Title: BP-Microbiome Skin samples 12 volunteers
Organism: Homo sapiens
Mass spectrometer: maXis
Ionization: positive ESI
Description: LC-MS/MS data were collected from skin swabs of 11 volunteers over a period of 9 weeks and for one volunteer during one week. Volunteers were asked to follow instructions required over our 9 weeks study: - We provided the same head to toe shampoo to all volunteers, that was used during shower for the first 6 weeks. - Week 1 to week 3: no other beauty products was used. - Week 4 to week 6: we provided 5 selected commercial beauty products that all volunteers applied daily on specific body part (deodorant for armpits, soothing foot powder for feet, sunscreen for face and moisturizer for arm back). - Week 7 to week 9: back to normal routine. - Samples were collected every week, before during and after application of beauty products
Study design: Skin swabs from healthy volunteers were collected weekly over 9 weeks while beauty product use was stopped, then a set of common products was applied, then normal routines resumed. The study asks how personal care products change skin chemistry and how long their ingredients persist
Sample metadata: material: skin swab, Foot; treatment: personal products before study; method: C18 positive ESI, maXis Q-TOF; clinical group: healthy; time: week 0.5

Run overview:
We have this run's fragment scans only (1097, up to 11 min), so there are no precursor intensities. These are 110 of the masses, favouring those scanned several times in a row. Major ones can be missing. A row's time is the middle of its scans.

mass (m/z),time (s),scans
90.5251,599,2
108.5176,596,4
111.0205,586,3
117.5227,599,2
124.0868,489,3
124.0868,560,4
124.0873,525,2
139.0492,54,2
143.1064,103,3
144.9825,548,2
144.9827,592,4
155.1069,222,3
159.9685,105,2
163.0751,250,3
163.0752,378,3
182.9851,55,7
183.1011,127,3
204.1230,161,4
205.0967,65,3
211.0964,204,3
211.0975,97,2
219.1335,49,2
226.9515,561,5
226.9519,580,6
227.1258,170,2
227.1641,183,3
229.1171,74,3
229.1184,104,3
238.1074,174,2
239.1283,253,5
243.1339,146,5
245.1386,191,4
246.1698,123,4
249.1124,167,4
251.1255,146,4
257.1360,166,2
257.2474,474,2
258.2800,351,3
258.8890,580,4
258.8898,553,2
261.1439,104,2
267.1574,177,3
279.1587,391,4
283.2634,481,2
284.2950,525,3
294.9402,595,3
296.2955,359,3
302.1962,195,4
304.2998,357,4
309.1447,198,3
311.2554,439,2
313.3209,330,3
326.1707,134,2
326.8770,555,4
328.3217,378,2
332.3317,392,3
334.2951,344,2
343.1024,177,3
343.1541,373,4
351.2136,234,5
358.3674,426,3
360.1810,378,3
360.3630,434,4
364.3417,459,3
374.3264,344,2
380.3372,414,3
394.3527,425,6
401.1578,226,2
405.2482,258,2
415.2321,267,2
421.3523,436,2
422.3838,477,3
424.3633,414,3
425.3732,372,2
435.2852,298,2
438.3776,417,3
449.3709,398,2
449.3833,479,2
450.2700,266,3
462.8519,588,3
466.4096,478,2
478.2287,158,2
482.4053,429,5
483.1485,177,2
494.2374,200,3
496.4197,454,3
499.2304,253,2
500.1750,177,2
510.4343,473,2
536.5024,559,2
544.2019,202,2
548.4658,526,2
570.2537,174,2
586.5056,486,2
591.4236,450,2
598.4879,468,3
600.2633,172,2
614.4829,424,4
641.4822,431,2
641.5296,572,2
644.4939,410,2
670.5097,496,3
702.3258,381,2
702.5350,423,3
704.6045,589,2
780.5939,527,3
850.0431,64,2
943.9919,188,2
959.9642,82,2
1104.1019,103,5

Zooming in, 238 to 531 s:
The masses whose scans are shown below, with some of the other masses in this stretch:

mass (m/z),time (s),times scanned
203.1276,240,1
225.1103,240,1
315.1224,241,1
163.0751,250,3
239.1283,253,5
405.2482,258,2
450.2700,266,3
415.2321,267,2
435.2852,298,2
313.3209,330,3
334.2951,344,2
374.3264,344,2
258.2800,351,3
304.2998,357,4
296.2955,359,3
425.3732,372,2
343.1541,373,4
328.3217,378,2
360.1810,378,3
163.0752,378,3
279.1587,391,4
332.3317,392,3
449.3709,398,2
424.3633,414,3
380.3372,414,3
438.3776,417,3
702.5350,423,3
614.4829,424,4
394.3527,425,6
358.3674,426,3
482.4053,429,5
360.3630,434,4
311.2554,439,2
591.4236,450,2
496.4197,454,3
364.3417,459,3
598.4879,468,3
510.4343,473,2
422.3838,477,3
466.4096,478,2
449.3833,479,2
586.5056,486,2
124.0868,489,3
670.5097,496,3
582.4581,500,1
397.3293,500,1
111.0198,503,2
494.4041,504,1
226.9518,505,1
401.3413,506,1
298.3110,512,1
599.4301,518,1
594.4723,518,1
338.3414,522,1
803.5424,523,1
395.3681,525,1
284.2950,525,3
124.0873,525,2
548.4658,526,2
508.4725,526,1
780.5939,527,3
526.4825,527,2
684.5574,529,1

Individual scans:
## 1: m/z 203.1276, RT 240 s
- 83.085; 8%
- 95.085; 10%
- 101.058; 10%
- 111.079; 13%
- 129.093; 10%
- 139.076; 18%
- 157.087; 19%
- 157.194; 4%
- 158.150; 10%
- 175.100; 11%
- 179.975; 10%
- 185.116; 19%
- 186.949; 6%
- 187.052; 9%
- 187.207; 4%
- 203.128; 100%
Best ion formula, uncertain: C10H19O4+.

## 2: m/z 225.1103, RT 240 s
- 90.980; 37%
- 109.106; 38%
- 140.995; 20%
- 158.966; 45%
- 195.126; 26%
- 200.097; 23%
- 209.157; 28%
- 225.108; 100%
Composition C10H18NaO4+; not identified further. Another ion of the same compound would help confirm this. Some main peaks are unassigned, so the spectrum may be mixed.

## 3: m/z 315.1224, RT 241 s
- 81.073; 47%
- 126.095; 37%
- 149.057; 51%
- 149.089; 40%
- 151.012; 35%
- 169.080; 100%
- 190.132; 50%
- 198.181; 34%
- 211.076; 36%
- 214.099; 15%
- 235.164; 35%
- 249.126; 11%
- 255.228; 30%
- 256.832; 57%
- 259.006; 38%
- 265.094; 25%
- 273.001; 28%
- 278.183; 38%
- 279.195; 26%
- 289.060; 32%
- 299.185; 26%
Best ion formula, uncertain: C18H19O5+. Another ion of the same compound would help confirm this. Some main peaks are unassigned, so the spectrum may be mixed.

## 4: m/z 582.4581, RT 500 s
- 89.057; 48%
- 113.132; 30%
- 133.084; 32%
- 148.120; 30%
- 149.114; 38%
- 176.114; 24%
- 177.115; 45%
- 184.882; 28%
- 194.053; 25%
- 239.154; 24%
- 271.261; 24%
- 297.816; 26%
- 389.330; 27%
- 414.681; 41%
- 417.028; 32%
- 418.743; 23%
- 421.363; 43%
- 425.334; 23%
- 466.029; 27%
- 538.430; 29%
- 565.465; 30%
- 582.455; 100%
Small ions: 113.132 C8H17+.

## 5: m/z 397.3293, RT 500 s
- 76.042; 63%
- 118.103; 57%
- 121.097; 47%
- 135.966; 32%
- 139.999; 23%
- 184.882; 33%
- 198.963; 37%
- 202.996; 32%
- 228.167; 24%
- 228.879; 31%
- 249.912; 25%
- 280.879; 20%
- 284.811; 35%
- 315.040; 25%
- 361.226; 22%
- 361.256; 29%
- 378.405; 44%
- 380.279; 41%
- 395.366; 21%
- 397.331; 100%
Best ion formula, uncertain: C24H45O4+. A better scan would help confirm this. Some main peaks are unassigned, so the spectrum may be mixed.

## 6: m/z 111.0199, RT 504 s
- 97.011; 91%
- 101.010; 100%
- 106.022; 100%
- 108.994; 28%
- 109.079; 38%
Best ion formula, uncertain: C2H8O3P+. A better scan would help confirm this. Some main peaks are unassigned, so the spectrum may be mixed.

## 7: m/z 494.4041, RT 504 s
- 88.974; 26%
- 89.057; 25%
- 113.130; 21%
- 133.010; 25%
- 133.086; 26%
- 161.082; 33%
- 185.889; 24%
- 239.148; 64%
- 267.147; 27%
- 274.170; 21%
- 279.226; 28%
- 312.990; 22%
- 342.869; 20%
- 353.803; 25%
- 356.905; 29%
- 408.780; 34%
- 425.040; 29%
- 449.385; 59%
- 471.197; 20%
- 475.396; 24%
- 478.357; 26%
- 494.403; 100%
Best ion formula, uncertain: C26H56NO7+. The call may need more than this one scan. Some main peaks are unassigned, so the spectrum may be mixed.

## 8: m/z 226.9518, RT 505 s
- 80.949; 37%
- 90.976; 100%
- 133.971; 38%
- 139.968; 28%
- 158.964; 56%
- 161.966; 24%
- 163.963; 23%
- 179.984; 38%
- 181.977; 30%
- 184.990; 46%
Likely salt cluster ion. A better scan would help confirm this. Confidence 0.78.

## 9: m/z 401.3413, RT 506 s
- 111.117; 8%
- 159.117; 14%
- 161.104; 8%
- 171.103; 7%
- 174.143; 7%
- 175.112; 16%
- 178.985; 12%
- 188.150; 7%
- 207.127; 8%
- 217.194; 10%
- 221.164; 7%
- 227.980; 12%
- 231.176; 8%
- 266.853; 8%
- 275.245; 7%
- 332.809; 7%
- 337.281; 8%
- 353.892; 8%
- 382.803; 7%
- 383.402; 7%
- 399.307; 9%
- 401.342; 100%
Best ion formula, uncertain: C27H45O2+.

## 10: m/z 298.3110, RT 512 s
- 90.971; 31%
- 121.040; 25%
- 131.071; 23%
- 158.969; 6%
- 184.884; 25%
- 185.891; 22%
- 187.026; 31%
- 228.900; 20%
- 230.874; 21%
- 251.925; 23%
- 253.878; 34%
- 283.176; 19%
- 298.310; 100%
Best ion formula, uncertain: C19H40NO+. Some main peaks are unassigned, so the spectrum may be mixed.

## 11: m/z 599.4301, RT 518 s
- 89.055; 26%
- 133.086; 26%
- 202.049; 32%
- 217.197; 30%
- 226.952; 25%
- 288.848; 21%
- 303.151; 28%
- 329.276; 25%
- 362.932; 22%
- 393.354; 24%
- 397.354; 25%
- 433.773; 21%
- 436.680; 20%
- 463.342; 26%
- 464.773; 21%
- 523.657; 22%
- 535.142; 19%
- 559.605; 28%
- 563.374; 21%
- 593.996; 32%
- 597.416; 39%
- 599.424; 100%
Best ion formula, uncertain: C35H60NaO6+. Another ion of the same compound would help confirm this. Some main peaks are unassigned, so the spectrum may be mixed.

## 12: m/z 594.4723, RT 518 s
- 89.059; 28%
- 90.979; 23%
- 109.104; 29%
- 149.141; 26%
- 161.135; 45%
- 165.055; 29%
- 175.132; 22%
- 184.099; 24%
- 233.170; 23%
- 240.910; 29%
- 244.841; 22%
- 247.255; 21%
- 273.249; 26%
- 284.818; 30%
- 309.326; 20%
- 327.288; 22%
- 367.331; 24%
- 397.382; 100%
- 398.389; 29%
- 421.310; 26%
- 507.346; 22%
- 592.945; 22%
[M+NH4]+ of C35H60O6; a weak lead is Daucosterol, CCC(CCC(C)C1CCC2C3CC=C4CC(OC5OC(CO)C(O)C(O)C5O)CCC4(C)C3CCC12C)C(C)C or something close to it. Some main peaks are unassigned, so the spectrum may be mixed.

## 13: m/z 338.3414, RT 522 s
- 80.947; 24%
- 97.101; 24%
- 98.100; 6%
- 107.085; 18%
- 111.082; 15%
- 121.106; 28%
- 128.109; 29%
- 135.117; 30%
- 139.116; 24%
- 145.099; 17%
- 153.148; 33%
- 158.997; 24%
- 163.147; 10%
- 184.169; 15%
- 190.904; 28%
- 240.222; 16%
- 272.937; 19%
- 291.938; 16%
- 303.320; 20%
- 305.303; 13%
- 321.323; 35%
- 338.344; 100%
Best ion formula, uncertain: C22H44NO+. A better scan would help confirm this. Some main peaks are unassigned, so the spectrum may be mixed.

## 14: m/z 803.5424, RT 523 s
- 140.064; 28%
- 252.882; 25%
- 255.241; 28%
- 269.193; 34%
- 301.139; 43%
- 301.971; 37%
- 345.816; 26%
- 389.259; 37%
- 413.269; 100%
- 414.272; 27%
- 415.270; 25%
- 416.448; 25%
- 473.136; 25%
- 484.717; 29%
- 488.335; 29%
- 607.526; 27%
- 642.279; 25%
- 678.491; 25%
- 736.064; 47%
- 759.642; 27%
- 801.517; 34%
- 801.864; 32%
Best ion formula, uncertain: C48H76NaO8+. Some main peaks are unassigned, so the spectrum may be mixed.

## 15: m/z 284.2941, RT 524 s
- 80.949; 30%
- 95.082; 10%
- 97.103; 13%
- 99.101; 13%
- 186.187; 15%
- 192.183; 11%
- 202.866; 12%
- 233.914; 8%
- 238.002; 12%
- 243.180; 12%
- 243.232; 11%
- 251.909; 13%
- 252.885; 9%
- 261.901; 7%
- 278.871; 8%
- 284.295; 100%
Best ion formula, uncertain: C18H38NO+.

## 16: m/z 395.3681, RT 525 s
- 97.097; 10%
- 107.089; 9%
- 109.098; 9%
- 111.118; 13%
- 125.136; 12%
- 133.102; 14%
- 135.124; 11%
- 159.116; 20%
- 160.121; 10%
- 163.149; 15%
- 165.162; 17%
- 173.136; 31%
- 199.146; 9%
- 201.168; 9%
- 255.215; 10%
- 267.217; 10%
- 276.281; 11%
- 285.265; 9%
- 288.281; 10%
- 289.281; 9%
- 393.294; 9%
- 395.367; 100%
Best ion formula, uncertain: C29H47+. A better scan would help confirm this.

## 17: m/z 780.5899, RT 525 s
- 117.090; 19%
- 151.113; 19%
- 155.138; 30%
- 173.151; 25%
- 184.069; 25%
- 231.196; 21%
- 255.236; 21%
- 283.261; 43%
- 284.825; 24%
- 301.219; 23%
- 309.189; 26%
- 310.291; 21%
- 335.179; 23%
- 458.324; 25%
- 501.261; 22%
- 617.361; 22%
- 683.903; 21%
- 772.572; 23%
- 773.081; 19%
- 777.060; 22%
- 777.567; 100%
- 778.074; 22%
Best ion formula, uncertain: C45H83NO7P+.

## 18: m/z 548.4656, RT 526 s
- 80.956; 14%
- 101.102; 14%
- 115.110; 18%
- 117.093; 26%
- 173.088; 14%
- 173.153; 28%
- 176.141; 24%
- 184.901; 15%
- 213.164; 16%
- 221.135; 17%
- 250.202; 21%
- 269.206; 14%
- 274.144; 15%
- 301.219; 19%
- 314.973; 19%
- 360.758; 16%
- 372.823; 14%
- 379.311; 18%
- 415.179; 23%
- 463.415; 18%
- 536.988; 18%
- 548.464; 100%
Composition C32H63NNaO4+; not identified further. Another ion of the same compound would help confirm this. Some main peaks are unassigned, so the spectrum may be mixed.

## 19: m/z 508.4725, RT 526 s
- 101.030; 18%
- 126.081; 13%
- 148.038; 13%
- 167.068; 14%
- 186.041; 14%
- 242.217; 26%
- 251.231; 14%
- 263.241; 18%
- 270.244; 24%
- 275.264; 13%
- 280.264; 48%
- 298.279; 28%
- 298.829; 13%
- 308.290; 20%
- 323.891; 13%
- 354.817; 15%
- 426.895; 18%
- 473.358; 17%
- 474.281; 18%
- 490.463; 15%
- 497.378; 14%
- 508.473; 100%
Best ion formula, uncertain: C32H62NO3+. Some main peaks are unassigned, so the spectrum may be mixed.

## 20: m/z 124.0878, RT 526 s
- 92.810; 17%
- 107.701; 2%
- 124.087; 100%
Composition C6H10N3+; not identified further. A better scan would help confirm this.

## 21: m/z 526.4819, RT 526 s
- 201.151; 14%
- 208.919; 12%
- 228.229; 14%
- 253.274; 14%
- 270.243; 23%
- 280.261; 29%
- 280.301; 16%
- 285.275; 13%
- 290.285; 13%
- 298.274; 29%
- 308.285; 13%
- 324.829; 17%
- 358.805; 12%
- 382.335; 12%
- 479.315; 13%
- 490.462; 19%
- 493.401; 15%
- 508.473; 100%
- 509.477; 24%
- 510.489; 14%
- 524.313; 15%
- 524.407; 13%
Composition C32H64NO4+; not identified further.

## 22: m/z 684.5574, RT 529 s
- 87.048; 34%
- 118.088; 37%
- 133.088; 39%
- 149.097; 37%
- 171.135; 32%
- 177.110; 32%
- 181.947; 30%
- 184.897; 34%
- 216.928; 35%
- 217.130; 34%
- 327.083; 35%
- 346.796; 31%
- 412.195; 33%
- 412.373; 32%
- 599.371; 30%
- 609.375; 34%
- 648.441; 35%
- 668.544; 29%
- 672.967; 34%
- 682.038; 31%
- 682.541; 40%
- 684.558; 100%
Best ion formula, uncertain: C36H78NO10+. A better scan would help confirm this. Some main peaks are unassigned, so the spectrum may be mixed.

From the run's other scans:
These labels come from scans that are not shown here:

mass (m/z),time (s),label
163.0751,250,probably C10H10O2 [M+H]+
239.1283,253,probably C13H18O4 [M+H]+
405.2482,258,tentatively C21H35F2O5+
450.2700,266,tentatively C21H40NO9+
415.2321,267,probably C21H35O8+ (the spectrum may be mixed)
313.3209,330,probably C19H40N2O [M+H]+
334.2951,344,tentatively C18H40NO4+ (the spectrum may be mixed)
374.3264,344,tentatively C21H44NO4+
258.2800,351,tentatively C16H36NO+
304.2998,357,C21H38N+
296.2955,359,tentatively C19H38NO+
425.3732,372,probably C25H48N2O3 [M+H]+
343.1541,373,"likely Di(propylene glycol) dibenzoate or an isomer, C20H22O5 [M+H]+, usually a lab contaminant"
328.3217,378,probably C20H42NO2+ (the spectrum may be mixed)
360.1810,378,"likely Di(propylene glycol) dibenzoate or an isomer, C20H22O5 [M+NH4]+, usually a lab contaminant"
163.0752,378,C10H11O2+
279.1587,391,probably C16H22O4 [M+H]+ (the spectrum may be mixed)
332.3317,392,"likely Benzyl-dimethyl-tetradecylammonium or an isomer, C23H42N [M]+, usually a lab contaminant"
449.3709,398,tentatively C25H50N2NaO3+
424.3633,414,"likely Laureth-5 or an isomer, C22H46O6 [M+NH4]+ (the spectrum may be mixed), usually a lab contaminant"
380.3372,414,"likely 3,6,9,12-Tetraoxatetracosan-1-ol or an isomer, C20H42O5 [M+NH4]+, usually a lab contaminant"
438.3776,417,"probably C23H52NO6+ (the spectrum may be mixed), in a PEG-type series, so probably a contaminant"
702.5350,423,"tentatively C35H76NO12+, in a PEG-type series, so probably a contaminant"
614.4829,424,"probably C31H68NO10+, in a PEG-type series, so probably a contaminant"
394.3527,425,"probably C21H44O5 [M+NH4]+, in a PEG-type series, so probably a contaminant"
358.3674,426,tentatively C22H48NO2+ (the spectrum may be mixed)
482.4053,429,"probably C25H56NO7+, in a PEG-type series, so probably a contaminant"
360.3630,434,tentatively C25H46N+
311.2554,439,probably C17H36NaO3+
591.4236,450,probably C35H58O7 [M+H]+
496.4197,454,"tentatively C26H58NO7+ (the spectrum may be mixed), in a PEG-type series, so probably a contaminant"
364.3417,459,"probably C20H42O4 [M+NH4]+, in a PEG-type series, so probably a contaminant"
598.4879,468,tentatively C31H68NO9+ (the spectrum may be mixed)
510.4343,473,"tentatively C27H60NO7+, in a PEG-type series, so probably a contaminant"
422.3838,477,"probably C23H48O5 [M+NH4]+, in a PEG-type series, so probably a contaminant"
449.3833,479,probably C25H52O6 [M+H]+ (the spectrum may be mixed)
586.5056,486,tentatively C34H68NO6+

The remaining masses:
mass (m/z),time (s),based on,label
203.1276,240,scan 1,tentatively C10H19O4+
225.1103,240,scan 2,probably C10H18NaO4+ (the spectrum may be mixed)
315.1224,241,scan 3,tentatively C18H19O5+ (the spectrum may be mixed)
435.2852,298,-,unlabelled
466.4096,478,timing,probably [M+NH4]+ of the molecule that gives 449.3833 (C25H52O6)
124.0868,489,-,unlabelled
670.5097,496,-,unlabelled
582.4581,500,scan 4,unlabelled
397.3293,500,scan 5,tentatively C24H45O4+ (the spectrum may be mixed)
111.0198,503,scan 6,tentatively C2H8O3P+ (the spectrum may be mixed)
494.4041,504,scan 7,tentatively C26H56NO7+ (the spectrum may be mixed)
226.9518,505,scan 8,probably a salt cluster ion
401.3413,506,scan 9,tentatively C27H45O2+
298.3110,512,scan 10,tentatively C19H40NO+ (the spectrum may be mixed)
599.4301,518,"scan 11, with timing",probably [M+Na]+ of the molecule that gives 594.4723 (tentatively Daucosterol or an isomer)
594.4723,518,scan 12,"tentatively Daucosterol or an isomer, C35H60O6 [M+NH4]+ (the spectrum may be mixed)"
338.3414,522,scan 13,tentatively C22H44NO+ (the spectrum may be mixed)
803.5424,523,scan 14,tentatively C48H76NaO8+ (the spectrum may be mixed)
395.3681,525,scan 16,tentatively C29H47+
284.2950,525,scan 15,tentatively C18H38NO+
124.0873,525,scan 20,probably C6H10N3+
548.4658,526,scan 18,probably C32H63NNaO4+ (the spectrum may be mixed)
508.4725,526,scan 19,tentatively C32H62NO3+ (the spectrum may be mixed)
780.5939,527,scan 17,tentatively C45H83NO7P+
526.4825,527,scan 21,probably C32H64NO4+
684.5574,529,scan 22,tentatively C36H78NO10+ (the spectrum may be mixed)

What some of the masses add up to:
- At 479 s, 2 masses probably come from one molecule, C25H52O6: 449.3833 [M+H]+ and 466.4096 [M+NH4]+.
- At 518 s, 2 masses probably come from one molecule, tentatively Daucosterol or an isomer (C35H60O6): 594.4723 [M+NH4]+ and 599.4301 [M+Na]+.